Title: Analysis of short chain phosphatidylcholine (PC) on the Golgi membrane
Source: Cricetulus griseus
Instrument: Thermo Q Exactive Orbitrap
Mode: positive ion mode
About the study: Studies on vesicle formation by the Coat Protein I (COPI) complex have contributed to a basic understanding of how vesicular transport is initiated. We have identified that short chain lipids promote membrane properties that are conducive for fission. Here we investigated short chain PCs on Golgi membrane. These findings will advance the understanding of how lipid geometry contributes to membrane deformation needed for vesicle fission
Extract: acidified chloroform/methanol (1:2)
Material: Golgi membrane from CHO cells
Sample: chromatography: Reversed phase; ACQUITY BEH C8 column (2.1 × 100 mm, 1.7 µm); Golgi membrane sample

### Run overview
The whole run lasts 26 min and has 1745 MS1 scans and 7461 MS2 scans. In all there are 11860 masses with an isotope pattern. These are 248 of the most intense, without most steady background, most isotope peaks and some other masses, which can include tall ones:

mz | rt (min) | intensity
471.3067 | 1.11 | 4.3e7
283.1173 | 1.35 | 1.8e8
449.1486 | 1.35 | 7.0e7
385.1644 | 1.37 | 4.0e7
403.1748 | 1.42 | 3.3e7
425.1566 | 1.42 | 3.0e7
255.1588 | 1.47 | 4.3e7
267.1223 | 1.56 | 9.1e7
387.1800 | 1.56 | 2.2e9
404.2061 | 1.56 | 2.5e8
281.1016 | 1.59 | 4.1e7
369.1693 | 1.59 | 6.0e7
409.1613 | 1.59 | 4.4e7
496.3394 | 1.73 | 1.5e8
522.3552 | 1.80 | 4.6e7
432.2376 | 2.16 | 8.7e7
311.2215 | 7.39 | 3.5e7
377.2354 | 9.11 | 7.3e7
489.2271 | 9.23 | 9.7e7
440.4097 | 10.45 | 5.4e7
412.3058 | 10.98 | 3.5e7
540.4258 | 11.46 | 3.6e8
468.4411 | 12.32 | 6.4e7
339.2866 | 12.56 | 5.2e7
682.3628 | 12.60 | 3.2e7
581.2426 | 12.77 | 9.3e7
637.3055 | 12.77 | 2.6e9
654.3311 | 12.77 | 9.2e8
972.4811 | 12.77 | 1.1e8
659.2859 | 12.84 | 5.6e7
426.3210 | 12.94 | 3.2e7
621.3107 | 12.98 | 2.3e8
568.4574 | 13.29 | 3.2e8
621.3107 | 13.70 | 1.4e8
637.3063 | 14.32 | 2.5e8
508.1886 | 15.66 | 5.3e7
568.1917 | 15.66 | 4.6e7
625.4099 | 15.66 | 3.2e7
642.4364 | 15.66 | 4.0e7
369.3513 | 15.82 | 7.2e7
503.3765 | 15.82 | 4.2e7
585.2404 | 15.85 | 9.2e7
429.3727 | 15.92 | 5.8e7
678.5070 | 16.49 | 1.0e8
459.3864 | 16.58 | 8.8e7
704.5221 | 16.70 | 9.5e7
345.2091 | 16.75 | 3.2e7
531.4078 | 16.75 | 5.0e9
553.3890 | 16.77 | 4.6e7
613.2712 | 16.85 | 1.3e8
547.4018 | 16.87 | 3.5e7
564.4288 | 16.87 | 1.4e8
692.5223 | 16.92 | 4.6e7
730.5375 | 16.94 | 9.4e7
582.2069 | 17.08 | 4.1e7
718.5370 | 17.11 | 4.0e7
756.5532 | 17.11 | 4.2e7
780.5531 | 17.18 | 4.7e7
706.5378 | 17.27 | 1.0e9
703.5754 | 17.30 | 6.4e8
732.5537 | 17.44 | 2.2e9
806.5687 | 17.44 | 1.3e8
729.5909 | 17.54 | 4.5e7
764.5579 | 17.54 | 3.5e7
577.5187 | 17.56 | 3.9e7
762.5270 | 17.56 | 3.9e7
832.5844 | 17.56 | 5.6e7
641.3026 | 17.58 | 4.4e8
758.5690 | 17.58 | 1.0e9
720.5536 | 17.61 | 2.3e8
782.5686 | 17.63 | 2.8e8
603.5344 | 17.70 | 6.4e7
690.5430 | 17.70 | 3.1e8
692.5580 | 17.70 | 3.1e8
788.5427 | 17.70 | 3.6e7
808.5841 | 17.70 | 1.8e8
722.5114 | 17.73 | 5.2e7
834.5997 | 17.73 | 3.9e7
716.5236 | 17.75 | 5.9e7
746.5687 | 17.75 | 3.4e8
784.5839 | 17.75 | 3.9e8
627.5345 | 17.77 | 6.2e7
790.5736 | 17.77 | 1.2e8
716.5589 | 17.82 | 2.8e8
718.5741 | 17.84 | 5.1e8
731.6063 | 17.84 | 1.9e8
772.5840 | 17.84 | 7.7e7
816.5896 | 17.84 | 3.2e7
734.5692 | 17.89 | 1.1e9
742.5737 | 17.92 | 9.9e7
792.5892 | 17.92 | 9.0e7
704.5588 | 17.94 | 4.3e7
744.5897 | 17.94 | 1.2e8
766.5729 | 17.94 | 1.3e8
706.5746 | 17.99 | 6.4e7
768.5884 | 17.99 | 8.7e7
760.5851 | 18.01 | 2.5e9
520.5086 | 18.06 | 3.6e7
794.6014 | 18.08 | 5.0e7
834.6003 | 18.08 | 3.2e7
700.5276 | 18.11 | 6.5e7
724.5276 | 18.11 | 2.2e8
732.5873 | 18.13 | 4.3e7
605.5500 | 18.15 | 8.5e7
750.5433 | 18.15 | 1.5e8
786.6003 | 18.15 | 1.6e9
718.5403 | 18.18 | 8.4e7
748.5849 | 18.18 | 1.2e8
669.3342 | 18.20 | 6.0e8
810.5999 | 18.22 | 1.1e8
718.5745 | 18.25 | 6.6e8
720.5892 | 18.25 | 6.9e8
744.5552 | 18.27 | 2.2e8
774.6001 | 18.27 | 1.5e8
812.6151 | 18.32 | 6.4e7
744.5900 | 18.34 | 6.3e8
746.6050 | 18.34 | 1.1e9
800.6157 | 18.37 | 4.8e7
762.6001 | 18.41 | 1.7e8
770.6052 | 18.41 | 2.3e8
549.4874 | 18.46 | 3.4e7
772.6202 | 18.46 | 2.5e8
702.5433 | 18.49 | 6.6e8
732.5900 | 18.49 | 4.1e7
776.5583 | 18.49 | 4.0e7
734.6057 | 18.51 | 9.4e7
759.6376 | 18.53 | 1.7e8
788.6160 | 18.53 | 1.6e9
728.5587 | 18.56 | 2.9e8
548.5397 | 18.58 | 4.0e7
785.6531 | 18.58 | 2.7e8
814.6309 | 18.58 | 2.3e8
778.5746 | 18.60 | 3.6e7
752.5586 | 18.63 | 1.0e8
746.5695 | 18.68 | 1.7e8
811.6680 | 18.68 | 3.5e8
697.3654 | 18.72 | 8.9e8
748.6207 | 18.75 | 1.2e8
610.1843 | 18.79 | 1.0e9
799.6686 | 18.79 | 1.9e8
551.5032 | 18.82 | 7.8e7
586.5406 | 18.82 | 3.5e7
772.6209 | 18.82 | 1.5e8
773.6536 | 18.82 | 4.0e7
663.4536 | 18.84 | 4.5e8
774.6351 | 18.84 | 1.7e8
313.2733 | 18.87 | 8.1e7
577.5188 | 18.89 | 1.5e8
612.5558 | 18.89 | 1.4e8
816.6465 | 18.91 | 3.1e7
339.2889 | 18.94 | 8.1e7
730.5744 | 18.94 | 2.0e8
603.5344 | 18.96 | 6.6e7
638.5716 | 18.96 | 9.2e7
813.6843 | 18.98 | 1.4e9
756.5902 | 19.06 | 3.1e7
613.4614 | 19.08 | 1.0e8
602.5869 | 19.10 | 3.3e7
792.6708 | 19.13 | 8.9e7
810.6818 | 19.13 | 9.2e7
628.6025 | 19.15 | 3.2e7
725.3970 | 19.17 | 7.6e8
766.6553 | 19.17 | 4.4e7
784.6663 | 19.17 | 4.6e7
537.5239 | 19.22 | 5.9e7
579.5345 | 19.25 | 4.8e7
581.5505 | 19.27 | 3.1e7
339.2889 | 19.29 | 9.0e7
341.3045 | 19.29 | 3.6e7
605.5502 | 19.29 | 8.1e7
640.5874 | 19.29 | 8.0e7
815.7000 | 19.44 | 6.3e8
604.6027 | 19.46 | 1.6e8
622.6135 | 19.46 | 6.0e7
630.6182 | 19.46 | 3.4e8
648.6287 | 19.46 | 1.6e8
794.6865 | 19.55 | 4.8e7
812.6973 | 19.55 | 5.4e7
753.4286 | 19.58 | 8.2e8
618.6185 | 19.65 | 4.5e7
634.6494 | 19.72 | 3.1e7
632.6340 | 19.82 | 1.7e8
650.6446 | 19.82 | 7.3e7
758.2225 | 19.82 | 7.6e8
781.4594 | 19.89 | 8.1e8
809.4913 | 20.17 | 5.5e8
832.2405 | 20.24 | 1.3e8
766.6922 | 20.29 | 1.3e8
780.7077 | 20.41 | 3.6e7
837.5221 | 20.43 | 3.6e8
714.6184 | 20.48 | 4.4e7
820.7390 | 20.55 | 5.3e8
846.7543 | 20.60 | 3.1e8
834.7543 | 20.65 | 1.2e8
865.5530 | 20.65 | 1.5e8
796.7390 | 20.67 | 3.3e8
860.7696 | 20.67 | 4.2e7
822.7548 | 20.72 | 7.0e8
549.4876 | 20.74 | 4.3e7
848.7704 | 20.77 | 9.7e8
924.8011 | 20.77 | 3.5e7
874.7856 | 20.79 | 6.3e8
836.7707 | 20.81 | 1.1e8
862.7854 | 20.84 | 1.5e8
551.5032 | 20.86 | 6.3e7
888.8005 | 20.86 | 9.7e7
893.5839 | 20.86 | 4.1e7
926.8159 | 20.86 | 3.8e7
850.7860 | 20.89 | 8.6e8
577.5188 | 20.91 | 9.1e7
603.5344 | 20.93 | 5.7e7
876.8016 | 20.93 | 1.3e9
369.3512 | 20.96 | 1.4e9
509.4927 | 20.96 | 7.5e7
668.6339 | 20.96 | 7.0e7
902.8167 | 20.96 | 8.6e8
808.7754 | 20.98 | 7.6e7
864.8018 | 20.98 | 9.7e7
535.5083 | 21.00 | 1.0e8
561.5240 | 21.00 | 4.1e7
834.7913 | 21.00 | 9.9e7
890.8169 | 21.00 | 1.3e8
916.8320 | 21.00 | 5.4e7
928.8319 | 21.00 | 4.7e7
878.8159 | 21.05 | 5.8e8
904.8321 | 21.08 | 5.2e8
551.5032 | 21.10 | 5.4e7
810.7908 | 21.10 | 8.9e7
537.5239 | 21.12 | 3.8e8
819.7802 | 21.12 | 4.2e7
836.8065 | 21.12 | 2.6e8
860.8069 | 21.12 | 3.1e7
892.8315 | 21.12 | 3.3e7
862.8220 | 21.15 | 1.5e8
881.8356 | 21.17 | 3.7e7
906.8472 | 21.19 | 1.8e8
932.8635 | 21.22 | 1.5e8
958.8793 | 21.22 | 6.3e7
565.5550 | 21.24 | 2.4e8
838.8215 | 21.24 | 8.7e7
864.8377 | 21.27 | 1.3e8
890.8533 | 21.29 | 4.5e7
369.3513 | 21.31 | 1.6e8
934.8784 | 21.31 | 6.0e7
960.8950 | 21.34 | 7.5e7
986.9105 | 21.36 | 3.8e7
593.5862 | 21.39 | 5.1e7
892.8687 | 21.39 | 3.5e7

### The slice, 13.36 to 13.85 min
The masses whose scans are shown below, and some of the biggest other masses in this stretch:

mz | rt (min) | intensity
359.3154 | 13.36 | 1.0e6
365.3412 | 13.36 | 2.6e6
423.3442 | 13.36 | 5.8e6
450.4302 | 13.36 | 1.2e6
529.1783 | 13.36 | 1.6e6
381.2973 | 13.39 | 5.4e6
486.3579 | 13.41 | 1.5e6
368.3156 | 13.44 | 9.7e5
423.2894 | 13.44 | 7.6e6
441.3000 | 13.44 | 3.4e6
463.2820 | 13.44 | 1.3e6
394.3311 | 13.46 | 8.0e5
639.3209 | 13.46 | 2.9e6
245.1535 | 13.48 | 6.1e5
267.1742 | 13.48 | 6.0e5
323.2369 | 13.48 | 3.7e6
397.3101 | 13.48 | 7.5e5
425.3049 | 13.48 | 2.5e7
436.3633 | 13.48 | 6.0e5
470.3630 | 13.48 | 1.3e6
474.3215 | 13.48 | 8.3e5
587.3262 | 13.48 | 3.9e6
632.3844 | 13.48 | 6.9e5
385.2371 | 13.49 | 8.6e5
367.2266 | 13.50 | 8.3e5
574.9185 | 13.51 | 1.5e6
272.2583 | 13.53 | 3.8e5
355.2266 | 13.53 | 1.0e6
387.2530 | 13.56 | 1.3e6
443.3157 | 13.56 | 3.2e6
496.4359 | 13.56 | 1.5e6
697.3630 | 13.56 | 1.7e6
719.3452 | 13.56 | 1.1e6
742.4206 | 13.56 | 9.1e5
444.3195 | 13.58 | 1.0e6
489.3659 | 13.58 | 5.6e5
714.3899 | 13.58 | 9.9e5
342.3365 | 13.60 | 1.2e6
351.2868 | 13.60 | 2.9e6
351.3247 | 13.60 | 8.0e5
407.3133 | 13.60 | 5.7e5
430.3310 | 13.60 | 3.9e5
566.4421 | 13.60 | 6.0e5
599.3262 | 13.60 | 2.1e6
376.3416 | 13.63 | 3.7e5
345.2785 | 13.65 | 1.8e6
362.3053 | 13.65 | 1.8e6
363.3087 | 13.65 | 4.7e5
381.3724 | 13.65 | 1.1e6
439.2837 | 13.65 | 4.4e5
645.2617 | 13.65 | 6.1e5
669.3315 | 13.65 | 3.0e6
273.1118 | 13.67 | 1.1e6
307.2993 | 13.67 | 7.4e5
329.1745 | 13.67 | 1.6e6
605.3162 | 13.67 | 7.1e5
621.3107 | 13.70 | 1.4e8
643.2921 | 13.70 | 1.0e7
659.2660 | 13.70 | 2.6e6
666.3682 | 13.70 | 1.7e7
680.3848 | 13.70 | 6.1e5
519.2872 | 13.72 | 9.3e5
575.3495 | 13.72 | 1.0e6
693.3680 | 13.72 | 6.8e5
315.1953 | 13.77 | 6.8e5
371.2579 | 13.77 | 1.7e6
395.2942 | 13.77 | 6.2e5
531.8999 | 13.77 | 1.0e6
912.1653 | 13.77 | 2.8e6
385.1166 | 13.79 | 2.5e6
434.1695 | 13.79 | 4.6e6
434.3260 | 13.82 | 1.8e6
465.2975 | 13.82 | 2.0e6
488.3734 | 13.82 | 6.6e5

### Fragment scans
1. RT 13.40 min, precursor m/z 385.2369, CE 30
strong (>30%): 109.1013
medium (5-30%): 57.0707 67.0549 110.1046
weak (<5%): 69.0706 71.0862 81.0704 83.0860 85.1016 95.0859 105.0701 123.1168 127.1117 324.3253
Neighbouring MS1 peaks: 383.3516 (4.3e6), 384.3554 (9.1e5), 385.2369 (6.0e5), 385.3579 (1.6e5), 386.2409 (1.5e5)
Ion formula C24H33O4+; adduct and structure open. (p = 0.96).
Fragment ions: m/z 57.0707 C4H9+ | m/z 67.0549 C5H7+ | m/z 105.0701 C8H9+ | m/z 109.1013 C8H13+

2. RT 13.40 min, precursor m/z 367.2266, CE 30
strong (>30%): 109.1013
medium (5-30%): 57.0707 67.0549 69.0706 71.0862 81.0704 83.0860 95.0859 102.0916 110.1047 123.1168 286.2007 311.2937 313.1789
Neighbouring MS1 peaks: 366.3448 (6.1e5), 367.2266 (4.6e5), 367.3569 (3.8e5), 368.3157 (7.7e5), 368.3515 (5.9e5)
Best ion formula, uncertain: C24H31O3+. (p = 0.83) The spectrum may be mixed.
Fragment ions: m/z 57.0707 C4H9+ | m/z 67.0549 C5H7+ | m/z 69.0706 C5H9+ | m/z 71.0862 C5H11+ | m/z 81.0704 C6H9+ | m/z 83.0860 C6H11+ | m/z 95.0859 C7H11+ | m/z 109.1013 C8H13+

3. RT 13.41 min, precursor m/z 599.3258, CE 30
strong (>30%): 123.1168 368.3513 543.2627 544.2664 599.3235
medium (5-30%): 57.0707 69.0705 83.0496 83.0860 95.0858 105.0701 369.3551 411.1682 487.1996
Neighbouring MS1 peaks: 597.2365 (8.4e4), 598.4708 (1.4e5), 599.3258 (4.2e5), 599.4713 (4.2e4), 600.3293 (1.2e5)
Low-mass fragments fit 105.0701 C8H9+, 95.0858 C7H11+, 83.0860 C6H11+, 83.0496 C5H7O+, 69.0705 C5H9+. Formula: undetermined. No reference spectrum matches.

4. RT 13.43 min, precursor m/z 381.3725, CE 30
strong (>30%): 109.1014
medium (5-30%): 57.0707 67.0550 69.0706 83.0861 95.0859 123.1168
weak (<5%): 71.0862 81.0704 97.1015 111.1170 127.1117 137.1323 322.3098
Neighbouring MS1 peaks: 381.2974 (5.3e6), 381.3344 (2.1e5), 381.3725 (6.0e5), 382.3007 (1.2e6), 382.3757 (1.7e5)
Ion formula C25H49O2+; adduct and structure open. (p = 1.00).
Fragment ions: m/z 57.0707 C4H9+ | m/z 67.0550 C5H7+ | m/z 69.0706 C5H9+ | m/z 81.0704 C6H9+ | m/z 83.0861 C6H11+ | m/z 95.0859 C7H11+ | m/z 97.1015 C7H13+ | m/z 109.1014 C8H13+ | m/z 111.1170 C8H15+

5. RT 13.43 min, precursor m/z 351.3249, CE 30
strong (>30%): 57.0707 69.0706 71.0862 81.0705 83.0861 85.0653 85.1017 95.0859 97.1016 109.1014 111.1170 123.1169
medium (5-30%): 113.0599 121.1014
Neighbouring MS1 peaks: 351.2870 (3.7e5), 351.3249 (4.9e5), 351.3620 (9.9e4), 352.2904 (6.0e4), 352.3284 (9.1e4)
Best ion formula, uncertain: C23H43O2+. (p = 0.63) The spectrum may be mixed.
Fragment ions: m/z 57.0707 C4H9+ | m/z 69.0706 C5H9+ | m/z 71.0862 C5H11+ | m/z 81.0705 C6H9+ | m/z 83.0861 C6H11+ | m/z 85.0653 C5H9O+ | m/z 85.1017 C6H13+ | m/z 95.0859 C7H11+ | m/z 97.1016 C7H13+ | m/z 109.1014 C8H13+ | m/z 111.1170 C8H15+ | m/z 113.0599 C6H9O2+ | m/z 121.1014 C9H13+

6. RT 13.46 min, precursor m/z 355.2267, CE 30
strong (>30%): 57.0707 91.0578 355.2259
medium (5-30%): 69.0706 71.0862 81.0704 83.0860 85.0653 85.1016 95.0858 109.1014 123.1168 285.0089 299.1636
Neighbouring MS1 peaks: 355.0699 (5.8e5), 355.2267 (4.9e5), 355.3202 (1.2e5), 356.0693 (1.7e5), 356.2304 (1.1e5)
Low-mass fragments fit 109.1014 C8H13+, 95.0858 C7H11+, 85.1016 C6H13+, 85.0653 C5H9O+, 83.0860 C6H11+, 81.0704 C6H9+, 71.0862 C5H11+, 69.0706 C5H9+. Formula: undetermined. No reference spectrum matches. The spectrum may be mixed.

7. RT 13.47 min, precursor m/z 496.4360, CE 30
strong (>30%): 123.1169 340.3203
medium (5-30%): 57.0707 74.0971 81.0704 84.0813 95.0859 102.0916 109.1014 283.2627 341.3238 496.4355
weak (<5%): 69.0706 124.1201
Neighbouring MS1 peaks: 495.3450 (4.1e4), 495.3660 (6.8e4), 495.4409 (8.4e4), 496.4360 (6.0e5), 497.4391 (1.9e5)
Best ion formula, uncertain: C30H58NO4+.

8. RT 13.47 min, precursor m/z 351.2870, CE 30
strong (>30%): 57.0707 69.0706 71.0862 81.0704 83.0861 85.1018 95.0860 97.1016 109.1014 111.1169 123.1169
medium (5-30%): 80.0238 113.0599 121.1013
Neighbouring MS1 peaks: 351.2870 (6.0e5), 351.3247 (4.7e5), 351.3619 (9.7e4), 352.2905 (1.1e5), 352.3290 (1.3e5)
Low-mass fragments fit 121.1013 C9H13+, 113.0599 C6H9O2+, 111.1169 C8H15+, 109.1014 C8H13+, 97.1016 C7H13+, 95.0860 C7H11+, 85.1018 C6H13+, 83.0861 C6H11+, 81.0704 C6H9+, 71.0862 C5H11+, 69.0706 C5H9+. Formula: undetermined. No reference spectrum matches. The spectrum may be mixed.

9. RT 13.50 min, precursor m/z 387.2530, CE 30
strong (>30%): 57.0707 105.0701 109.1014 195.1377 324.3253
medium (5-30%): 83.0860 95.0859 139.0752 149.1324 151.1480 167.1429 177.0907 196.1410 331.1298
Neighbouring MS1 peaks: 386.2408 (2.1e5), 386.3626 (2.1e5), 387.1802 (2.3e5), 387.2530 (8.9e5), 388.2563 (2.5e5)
Best ion formula, uncertain: C24H35O4+. This spectrum alone may not be enough to confirm it. (p = 0.57).
Fragment ions: m/z 57.0707 C4H9+ | m/z 83.0860 C6H11+ | m/z 95.0859 C7H11+ | m/z 105.0701 C8H9+ | m/z 109.1014 C8H13+ | m/z 139.0752 C8H11O2+ | m/z 149.1324 C11H17+ | m/z 151.1480 C11H19+ | m/z 167.1429 C11H19O+ | m/z 177.0907 C11H13O2+ | m/z 195.1377 C12H19O2+ (C12H16O2 lost)
Possible structures for C24H34O4 [M+H]+ (probability): 0.15 Bufalin, CC12CCC(O)CC1CCC1C2CCC2(C)C(c3ccc(=O)oc3)CCC12O | 0.85 something else

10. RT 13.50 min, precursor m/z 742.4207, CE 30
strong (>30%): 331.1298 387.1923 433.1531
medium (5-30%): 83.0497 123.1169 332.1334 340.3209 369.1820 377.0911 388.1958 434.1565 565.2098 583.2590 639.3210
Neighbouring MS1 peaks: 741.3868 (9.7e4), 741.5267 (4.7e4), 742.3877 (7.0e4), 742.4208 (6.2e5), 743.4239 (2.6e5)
Low-mass fragments fit 83.0497 C5H7O+. Formula: undetermined. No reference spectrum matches.

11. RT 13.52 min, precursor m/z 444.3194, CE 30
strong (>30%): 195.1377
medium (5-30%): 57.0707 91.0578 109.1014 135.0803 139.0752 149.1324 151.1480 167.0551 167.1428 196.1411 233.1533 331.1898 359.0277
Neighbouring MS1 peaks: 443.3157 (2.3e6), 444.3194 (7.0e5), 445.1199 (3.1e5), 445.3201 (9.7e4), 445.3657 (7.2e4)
Low-mass fragments fit 151.1480 C11H19+, 149.1324 C11H17+, 135.0803 C9H11O+, 109.1014 C8H13+. Formula: undetermined. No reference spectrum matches.

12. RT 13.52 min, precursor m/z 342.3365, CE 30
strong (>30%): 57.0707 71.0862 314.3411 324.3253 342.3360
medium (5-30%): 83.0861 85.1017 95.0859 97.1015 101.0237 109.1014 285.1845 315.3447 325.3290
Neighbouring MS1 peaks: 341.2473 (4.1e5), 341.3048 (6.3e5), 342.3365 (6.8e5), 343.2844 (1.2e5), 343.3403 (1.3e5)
Best ion formula, uncertain: C21H44NO2+.

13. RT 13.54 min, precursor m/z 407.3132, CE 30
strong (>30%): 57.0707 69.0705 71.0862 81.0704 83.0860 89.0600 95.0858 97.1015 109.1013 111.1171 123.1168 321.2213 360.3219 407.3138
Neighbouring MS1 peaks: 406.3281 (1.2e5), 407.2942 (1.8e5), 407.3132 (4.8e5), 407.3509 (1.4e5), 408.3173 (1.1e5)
Low-mass fragments fit 111.1171 C8H15+, 109.1013 C8H13+, 97.1015 C7H13+, 95.0858 C7H11+, 89.0600 C4H9O2+, 83.0860 C6H11+, 81.0704 C6H9+, 71.0862 C5H11+, 69.0705 C5H9+. Formula: undetermined. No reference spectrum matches.

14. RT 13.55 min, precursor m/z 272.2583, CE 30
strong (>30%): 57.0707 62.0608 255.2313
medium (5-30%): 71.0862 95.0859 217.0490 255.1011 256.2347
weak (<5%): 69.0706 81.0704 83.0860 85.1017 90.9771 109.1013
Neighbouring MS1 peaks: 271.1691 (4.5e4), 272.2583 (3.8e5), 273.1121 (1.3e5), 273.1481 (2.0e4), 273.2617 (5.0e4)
Level 3: NAE 14:0 | C16H33NO2 | [M+H]+. Branching and the place of the chain on the backbone are not determined.
Fragment ions: m/z 57.0707 C4H9+ | m/z 62.0608 C2H8NO+ | m/z 69.0706 C5H9+ | m/z 71.0862 C5H11+ | m/z 83.0860 C6H11+ (C10H23NO2 lost) | m/z 85.1017 C6H13+ (C10H21NO2 lost) | m/z 95.0859 C7H11+ | m/z 109.1013 C8H13+

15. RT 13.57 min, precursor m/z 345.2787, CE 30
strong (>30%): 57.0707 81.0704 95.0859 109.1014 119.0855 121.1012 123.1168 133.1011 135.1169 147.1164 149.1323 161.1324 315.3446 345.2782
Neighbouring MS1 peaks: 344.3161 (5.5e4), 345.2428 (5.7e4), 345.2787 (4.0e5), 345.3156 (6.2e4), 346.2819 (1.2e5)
Tentatively the lipid FA 22:4;O methyl ester (C23H38O3, [M+H-H2O]+). (p = 0.56).
Fragment ions: m/z 57.0707 C4H9+ | m/z 81.0704 C6H9+ | m/z 95.0859 C7H11+ | m/z 109.1014 C8H13+ | m/z 119.0855 C9H11+ | m/z 121.1012 C9H13+ | m/z 133.1011 C10H13+ | m/z 135.1169 C10H15+ | m/z 147.1164 C11H15+ (C12H22O2 lost) | m/z 149.1323 C11H17+ (C12H20O2 lost) | m/z 161.1324 C12H17+ (C11H20O2 lost) | m/z 345.2782 precursor

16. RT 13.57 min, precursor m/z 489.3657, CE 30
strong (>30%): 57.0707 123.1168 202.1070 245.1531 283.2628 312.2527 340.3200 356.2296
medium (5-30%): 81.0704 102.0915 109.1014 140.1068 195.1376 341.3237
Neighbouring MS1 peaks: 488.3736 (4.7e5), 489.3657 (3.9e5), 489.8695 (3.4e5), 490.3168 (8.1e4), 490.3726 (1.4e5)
Low-mass fragments fit 109.1014 C8H13+, 102.0915 C5H12NO+, 81.0704 C6H9+. Formula: undetermined. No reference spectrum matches. The spectrum may be mixed.

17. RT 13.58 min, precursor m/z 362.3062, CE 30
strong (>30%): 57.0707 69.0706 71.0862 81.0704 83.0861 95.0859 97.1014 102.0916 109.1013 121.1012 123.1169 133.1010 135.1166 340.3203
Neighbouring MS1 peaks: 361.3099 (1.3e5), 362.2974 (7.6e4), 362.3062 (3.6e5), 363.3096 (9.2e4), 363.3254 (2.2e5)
Best ion formula, uncertain: C23H40NO2+. This ion alone may not settle the call. (p = 0.69).
Fragment ions: m/z 57.0707 C4H9+ | m/z 69.0706 C5H9+ | m/z 71.0862 C5H11+ | m/z 81.0704 C6H9+ | m/z 83.0861 C6H11+ | m/z 95.0859 C7H11+ | m/z 97.1014 C7H13+ | m/z 102.0916 C5H12NO+ | m/z 109.1013 C8H13+ | m/z 121.1012 C9H13+ | m/z 133.1010 C10H13+ | m/z 135.1166 C10H15+

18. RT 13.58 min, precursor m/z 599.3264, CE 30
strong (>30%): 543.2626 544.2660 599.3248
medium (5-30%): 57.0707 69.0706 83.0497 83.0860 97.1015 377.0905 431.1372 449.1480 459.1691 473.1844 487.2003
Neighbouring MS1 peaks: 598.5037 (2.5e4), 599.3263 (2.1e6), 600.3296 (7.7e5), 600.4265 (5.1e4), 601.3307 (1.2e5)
Low-mass fragments fit 97.1015 C7H13+, 83.0860 C6H11+, 83.0497 C5H7O+, 69.0706 C5H9+. Formula: undetermined. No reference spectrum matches.

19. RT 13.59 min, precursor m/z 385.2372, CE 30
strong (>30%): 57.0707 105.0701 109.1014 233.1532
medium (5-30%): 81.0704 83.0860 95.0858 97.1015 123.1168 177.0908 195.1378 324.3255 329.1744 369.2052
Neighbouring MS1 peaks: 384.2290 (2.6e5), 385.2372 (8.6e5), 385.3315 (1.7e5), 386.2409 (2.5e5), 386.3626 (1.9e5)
Ion C24H33O4+, likely [M+H]+ of C24H32O4; structure open. (p = 0.84).
Fragment ions: m/z 57.0707 C4H9+ | m/z 81.0704 C6H9+ | m/z 83.0860 C6H11+ | m/z 95.0858 C7H11+ | m/z 97.1015 C7H13+ | m/z 105.0701 C8H9+ | m/z 109.1014 C8H13+ | m/z 177.0908 C11H13O2+ | m/z 195.1378 C12H19O2+ (C12H14O2 lost) | m/z 233.1532 C15H21O2+ (C9H12O2 lost) | m/z 329.1744 C20H25O4+ (C4H8 lost)

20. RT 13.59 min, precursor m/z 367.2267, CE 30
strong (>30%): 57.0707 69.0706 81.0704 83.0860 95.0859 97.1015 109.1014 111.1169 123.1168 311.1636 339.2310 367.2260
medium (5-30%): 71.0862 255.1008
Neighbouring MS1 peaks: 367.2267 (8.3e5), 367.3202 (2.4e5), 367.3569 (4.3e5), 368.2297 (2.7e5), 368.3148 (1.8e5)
Ion C24H31O3+, likely [M+H]+ of C24H30O3; structure open. (p = 0.83).
Fragment ions: m/z 57.0707 C4H9+ | m/z 69.0706 C5H9+ | m/z 71.0862 C5H11+ | m/z 81.0704 C6H9+ | m/z 83.0860 C6H11+ | m/z 95.0859 C7H11+ | m/z 97.1015 C7H13+ | m/z 109.1014 C8H13+ | m/z 111.1169 C8H15+ | m/z 311.1636 C20H23O3+ (C4H8 lost) | m/z 367.2260 precursor

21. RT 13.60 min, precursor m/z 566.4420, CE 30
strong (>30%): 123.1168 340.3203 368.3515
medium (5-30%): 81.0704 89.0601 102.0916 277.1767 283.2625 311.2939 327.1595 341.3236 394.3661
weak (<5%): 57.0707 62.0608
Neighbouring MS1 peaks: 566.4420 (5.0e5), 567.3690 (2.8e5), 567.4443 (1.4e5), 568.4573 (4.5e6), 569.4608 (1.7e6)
Best ion formula, uncertain: C33H60NO6+.

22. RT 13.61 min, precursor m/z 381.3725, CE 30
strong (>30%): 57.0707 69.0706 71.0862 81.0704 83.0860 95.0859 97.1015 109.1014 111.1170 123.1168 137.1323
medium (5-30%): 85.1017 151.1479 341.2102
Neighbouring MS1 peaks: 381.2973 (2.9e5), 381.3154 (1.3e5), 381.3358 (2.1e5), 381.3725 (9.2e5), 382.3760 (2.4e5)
Ion C25H49O2+, likely [M+H]+ of C25H48O2; structure open. (p = 0.73).
Fragment ions: m/z 57.0707 C4H9+ | m/z 69.0706 C5H9+ | m/z 71.0862 C5H11+ | m/z 81.0704 C6H9+ | m/z 83.0860 C6H11+ | m/z 85.1017 C6H13+ | m/z 95.0859 C7H11+ | m/z 97.1015 C7H13+ | m/z 109.1014 C8H13+ | m/z 111.1170 C8H15+ | m/z 137.1323 C10H17+ | m/z 151.1479 C11H19+

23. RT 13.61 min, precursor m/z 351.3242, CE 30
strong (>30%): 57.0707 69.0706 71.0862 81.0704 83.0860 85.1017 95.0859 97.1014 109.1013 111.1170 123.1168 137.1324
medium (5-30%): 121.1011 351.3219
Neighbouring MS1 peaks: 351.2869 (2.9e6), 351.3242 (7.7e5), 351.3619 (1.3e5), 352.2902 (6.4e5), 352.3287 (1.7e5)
Best ion formula, uncertain: C23H43O2+. (p = 0.63) The spectrum may be mixed.
Fragment ions: m/z 57.0707 C4H9+ | m/z 69.0706 C5H9+ | m/z 71.0862 C5H11+ | m/z 81.0704 C6H9+ | m/z 83.0860 C6H11+ | m/z 85.1017 C6H13+ | m/z 95.0859 C7H11+ | m/z 97.1014 C7H13+ | m/z 109.1013 C8H13+ | m/z 111.1170 C8H15+ | m/z 121.1011 C9H13+ | m/z 137.1324 C10H17+

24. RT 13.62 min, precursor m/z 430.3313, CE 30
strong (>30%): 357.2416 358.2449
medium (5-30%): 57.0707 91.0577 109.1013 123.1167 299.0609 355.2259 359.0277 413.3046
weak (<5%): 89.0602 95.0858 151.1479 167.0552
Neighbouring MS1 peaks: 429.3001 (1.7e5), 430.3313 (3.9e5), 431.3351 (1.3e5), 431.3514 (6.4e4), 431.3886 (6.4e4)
Ion formula C27H44NO3+; adduct and structure open.

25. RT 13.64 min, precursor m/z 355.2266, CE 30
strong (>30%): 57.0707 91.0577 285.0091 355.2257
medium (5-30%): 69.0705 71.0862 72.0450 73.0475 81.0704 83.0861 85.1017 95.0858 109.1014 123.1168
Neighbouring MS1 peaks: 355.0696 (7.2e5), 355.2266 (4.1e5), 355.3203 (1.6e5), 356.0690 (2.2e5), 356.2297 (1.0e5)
Low-mass fragments fit 109.1014 C8H13+, 95.0858 C7H11+, 85.1017 C6H13+, 83.0861 C6H11+, 81.0704 C6H9+, 72.0450 C3H6NO+, 71.0862 C5H11+, 69.0705 C5H9+. Formula: undetermined. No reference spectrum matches. The spectrum may be mixed.

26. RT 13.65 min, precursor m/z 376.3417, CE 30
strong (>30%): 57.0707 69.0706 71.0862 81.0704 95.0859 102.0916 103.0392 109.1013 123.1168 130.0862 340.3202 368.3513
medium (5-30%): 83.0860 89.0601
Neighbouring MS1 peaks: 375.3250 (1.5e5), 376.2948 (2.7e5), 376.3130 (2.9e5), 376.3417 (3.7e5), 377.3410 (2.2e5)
Best ion formula, uncertain: C21H46NO4+. (p = 0.72) The spectrum may be mixed.
Fragment ions: m/z 57.0707 C4H9+ | m/z 69.0706 C5H9+ | m/z 71.0862 C5H11+ | m/z 81.0704 C6H9+ | m/z 83.0860 C6H11+ | m/z 95.0859 C7H11+ | m/z 103.0392 C4H7O3+ | m/z 109.1013 C8H13+

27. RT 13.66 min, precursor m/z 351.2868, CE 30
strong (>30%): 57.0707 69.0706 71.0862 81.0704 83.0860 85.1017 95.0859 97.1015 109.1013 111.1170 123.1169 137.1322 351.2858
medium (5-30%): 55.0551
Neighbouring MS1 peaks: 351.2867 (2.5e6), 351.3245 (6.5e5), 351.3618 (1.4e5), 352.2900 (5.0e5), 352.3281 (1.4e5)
Low-mass fragments fit 137.1322 C10H17+, 111.1170 C8H15+, 109.1013 C8H13+, 97.1015 C7H13+, 95.0859 C7H11+, 85.1017 C6H13+, 83.0860 C6H11+, 81.0704 C6H9+, 71.0862 C5H11+, 69.0706 C5H9+. Formula: undetermined. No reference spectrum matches.

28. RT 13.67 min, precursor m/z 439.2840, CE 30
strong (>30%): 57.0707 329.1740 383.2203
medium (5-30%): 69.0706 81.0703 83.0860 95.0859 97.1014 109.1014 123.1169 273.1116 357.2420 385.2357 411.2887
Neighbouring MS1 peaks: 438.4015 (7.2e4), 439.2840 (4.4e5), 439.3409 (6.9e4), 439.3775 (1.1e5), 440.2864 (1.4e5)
Best ion formula, uncertain: C28H39O4+. This spectrum alone may not be enough to confirm it. (p = 0.67).
Fragment ions: m/z 57.0707 C4H9+ | m/z 69.0706 C5H9+ | m/z 81.0703 C6H9+ | m/z 83.0860 C6H11+ | m/z 95.0859 C7H11+ | m/z 97.1014 C7H13+ | m/z 109.1014 C8H13+ | m/z 273.1116 C16H17O4+ (C12H22 lost) | m/z 357.2420 C23H33O3+ (C5H6O lost) | m/z 411.2887 C27H39O3+ (CO lost)

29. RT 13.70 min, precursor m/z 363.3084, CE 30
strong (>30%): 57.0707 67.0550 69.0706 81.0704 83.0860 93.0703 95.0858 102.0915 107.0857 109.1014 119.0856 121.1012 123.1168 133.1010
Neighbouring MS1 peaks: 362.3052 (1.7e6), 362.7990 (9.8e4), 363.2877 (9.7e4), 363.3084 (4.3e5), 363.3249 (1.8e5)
Ion C20H43O5+, likely [M+H]+ of C20H42O5; structure open. (p = 0.89).
Fragment ions: m/z 57.0707 C4H9+ | m/z 67.0550 C5H7+ | m/z 69.0706 C5H9+ | m/z 81.0704 C6H9+ | m/z 83.0860 C6H11+ | m/z 93.0703 C7H9+ | m/z 95.0858 C7H11+ | m/z 107.0857 C8H11+ | m/z 109.1014 C8H13+ | m/z 119.0856 C9H11+ | m/z 121.1012 C9H13+ | m/z 133.1010 C10H13+

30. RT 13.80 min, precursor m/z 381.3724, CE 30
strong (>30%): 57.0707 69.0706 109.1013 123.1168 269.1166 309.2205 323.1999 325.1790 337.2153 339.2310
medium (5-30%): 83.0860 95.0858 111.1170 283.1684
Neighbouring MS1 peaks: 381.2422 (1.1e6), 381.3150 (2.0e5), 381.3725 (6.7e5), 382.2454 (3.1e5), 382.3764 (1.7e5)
Best ion formula, uncertain: C25H49O2+. (p = 0.59) The spectrum may be mixed.
Fragment ions: m/z 57.0707 C4H9+ | m/z 69.0706 C5H9+ | m/z 83.0860 C6H11+ | m/z 95.0858 C7H11+ | m/z 109.1013 C8H13+ | m/z 111.1170 C8H15+

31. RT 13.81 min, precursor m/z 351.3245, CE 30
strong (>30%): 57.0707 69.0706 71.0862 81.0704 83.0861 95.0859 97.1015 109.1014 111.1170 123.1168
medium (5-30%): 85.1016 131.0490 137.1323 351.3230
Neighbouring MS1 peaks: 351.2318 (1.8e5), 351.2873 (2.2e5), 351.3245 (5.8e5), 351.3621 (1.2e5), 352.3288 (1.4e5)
Best ion formula, uncertain: C23H43O2+. (p = 0.63) The spectrum may be mixed.
Fragment ions: m/z 57.0707 C4H9+ | m/z 69.0706 C5H9+ | m/z 71.0862 C5H11+ | m/z 81.0704 C6H9+ | m/z 83.0861 C6H11+ | m/z 85.1016 C6H13+ | m/z 95.0859 C7H11+ | m/z 97.1015 C7H13+ | m/z 109.1014 C8H13+ | m/z 111.1170 C8H15+ | m/z 137.1323 C10H17+ | m/z 351.3230 precursor

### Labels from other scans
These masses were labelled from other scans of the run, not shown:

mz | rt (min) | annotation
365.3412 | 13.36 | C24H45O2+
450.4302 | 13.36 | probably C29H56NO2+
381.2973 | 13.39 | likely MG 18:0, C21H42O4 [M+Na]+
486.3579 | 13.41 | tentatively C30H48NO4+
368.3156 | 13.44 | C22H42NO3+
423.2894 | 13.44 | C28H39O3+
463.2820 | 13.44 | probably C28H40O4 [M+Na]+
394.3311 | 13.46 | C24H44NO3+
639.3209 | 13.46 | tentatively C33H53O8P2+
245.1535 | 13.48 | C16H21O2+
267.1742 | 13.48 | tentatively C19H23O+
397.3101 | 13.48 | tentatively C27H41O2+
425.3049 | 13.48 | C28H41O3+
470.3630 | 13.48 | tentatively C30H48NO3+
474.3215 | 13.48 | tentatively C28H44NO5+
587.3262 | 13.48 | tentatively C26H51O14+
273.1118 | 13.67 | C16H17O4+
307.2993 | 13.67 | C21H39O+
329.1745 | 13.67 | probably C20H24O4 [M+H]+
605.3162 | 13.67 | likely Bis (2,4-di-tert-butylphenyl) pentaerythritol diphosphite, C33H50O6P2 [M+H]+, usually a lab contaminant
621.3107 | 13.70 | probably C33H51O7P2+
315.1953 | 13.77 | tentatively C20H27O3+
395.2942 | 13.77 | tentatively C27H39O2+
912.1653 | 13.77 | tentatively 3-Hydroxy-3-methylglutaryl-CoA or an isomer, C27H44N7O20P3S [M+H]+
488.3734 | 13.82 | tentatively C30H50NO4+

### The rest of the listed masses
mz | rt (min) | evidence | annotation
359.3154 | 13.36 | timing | probably [M+H]+ of the molecule that gives 381.2973 (likely MG 18:0)
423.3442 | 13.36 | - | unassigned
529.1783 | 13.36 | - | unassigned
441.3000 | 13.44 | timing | probably [M+H]+ of the molecule that gives 463.2820 (C28H40O4)
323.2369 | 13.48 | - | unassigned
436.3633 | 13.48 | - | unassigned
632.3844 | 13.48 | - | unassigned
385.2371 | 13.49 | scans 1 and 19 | probably C24H32O4 [M+H]+
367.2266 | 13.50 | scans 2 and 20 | probably C24H30O3 [M+H]+
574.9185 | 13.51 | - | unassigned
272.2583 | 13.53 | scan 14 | NAE 14:0, C16H33NO2 [M+H]+
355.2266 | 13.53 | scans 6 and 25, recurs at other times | unassigned (perhaps background, or a peak's tail)
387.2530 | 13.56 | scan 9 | tentatively C24H35O4+
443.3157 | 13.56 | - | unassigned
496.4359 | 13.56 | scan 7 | tentatively C30H58NO4+
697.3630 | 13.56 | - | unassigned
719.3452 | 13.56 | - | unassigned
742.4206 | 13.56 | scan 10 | unassigned
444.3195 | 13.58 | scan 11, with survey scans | probably an isotope peak of 443.3157
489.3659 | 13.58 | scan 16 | unassigned
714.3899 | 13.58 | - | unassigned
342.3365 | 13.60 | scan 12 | tentatively C21H44NO2+
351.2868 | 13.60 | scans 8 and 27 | unassigned
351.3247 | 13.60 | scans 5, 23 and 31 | tentatively C23H43O2+ (the spectrum may be mixed)
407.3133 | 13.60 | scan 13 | unassigned
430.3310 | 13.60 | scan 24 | probably C27H44NO3+
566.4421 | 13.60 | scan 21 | tentatively C33H60NO6+
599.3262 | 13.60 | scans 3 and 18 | unassigned
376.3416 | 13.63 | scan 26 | tentatively C21H46NO4+ (the spectrum may be mixed)
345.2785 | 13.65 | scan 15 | tentatively FA 22:4;O methyl ester, C23H38O3 [M+H-H2O]+
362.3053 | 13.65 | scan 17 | tentatively C23H40NO2+
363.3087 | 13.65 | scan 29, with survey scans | probably an isotope peak of 362.3053, and not the ion that its scan alone suggests
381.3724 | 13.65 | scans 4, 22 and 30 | probably C25H48O2 [M+H]+
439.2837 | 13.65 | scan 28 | tentatively C28H39O4+
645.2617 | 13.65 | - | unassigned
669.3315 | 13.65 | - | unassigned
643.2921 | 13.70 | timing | probably [M+Na]+ of the molecule that gives 621.3107 (C33H50O7P2)
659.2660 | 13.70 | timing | probably [M+K]+ of the molecule that gives 621.3107 (C33H50O7P2)
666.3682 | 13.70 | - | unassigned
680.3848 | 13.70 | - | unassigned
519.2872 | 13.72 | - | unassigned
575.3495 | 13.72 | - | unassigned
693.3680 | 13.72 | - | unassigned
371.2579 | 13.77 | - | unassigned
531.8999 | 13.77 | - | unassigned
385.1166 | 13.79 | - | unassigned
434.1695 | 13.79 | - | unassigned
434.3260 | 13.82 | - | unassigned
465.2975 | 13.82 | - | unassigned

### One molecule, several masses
- At 13.39 min, 2 masses probably come from one molecule, likely MG 18:0 (C21H42O4): 381.2973 [M+Na]+ and 359.3154 [M+H]+.
- At 13.44 min, 2 masses probably come from one molecule, C28H40O4: 463.2820 [M+Na]+ and 441.3000 [M+H]+.
- At 13.70 min, 3 masses probably come from one molecule, C33H50O7P2: 621.3107 [M+H]+, 643.2921 [M+Na]+ and 659.2660 [M+K]+.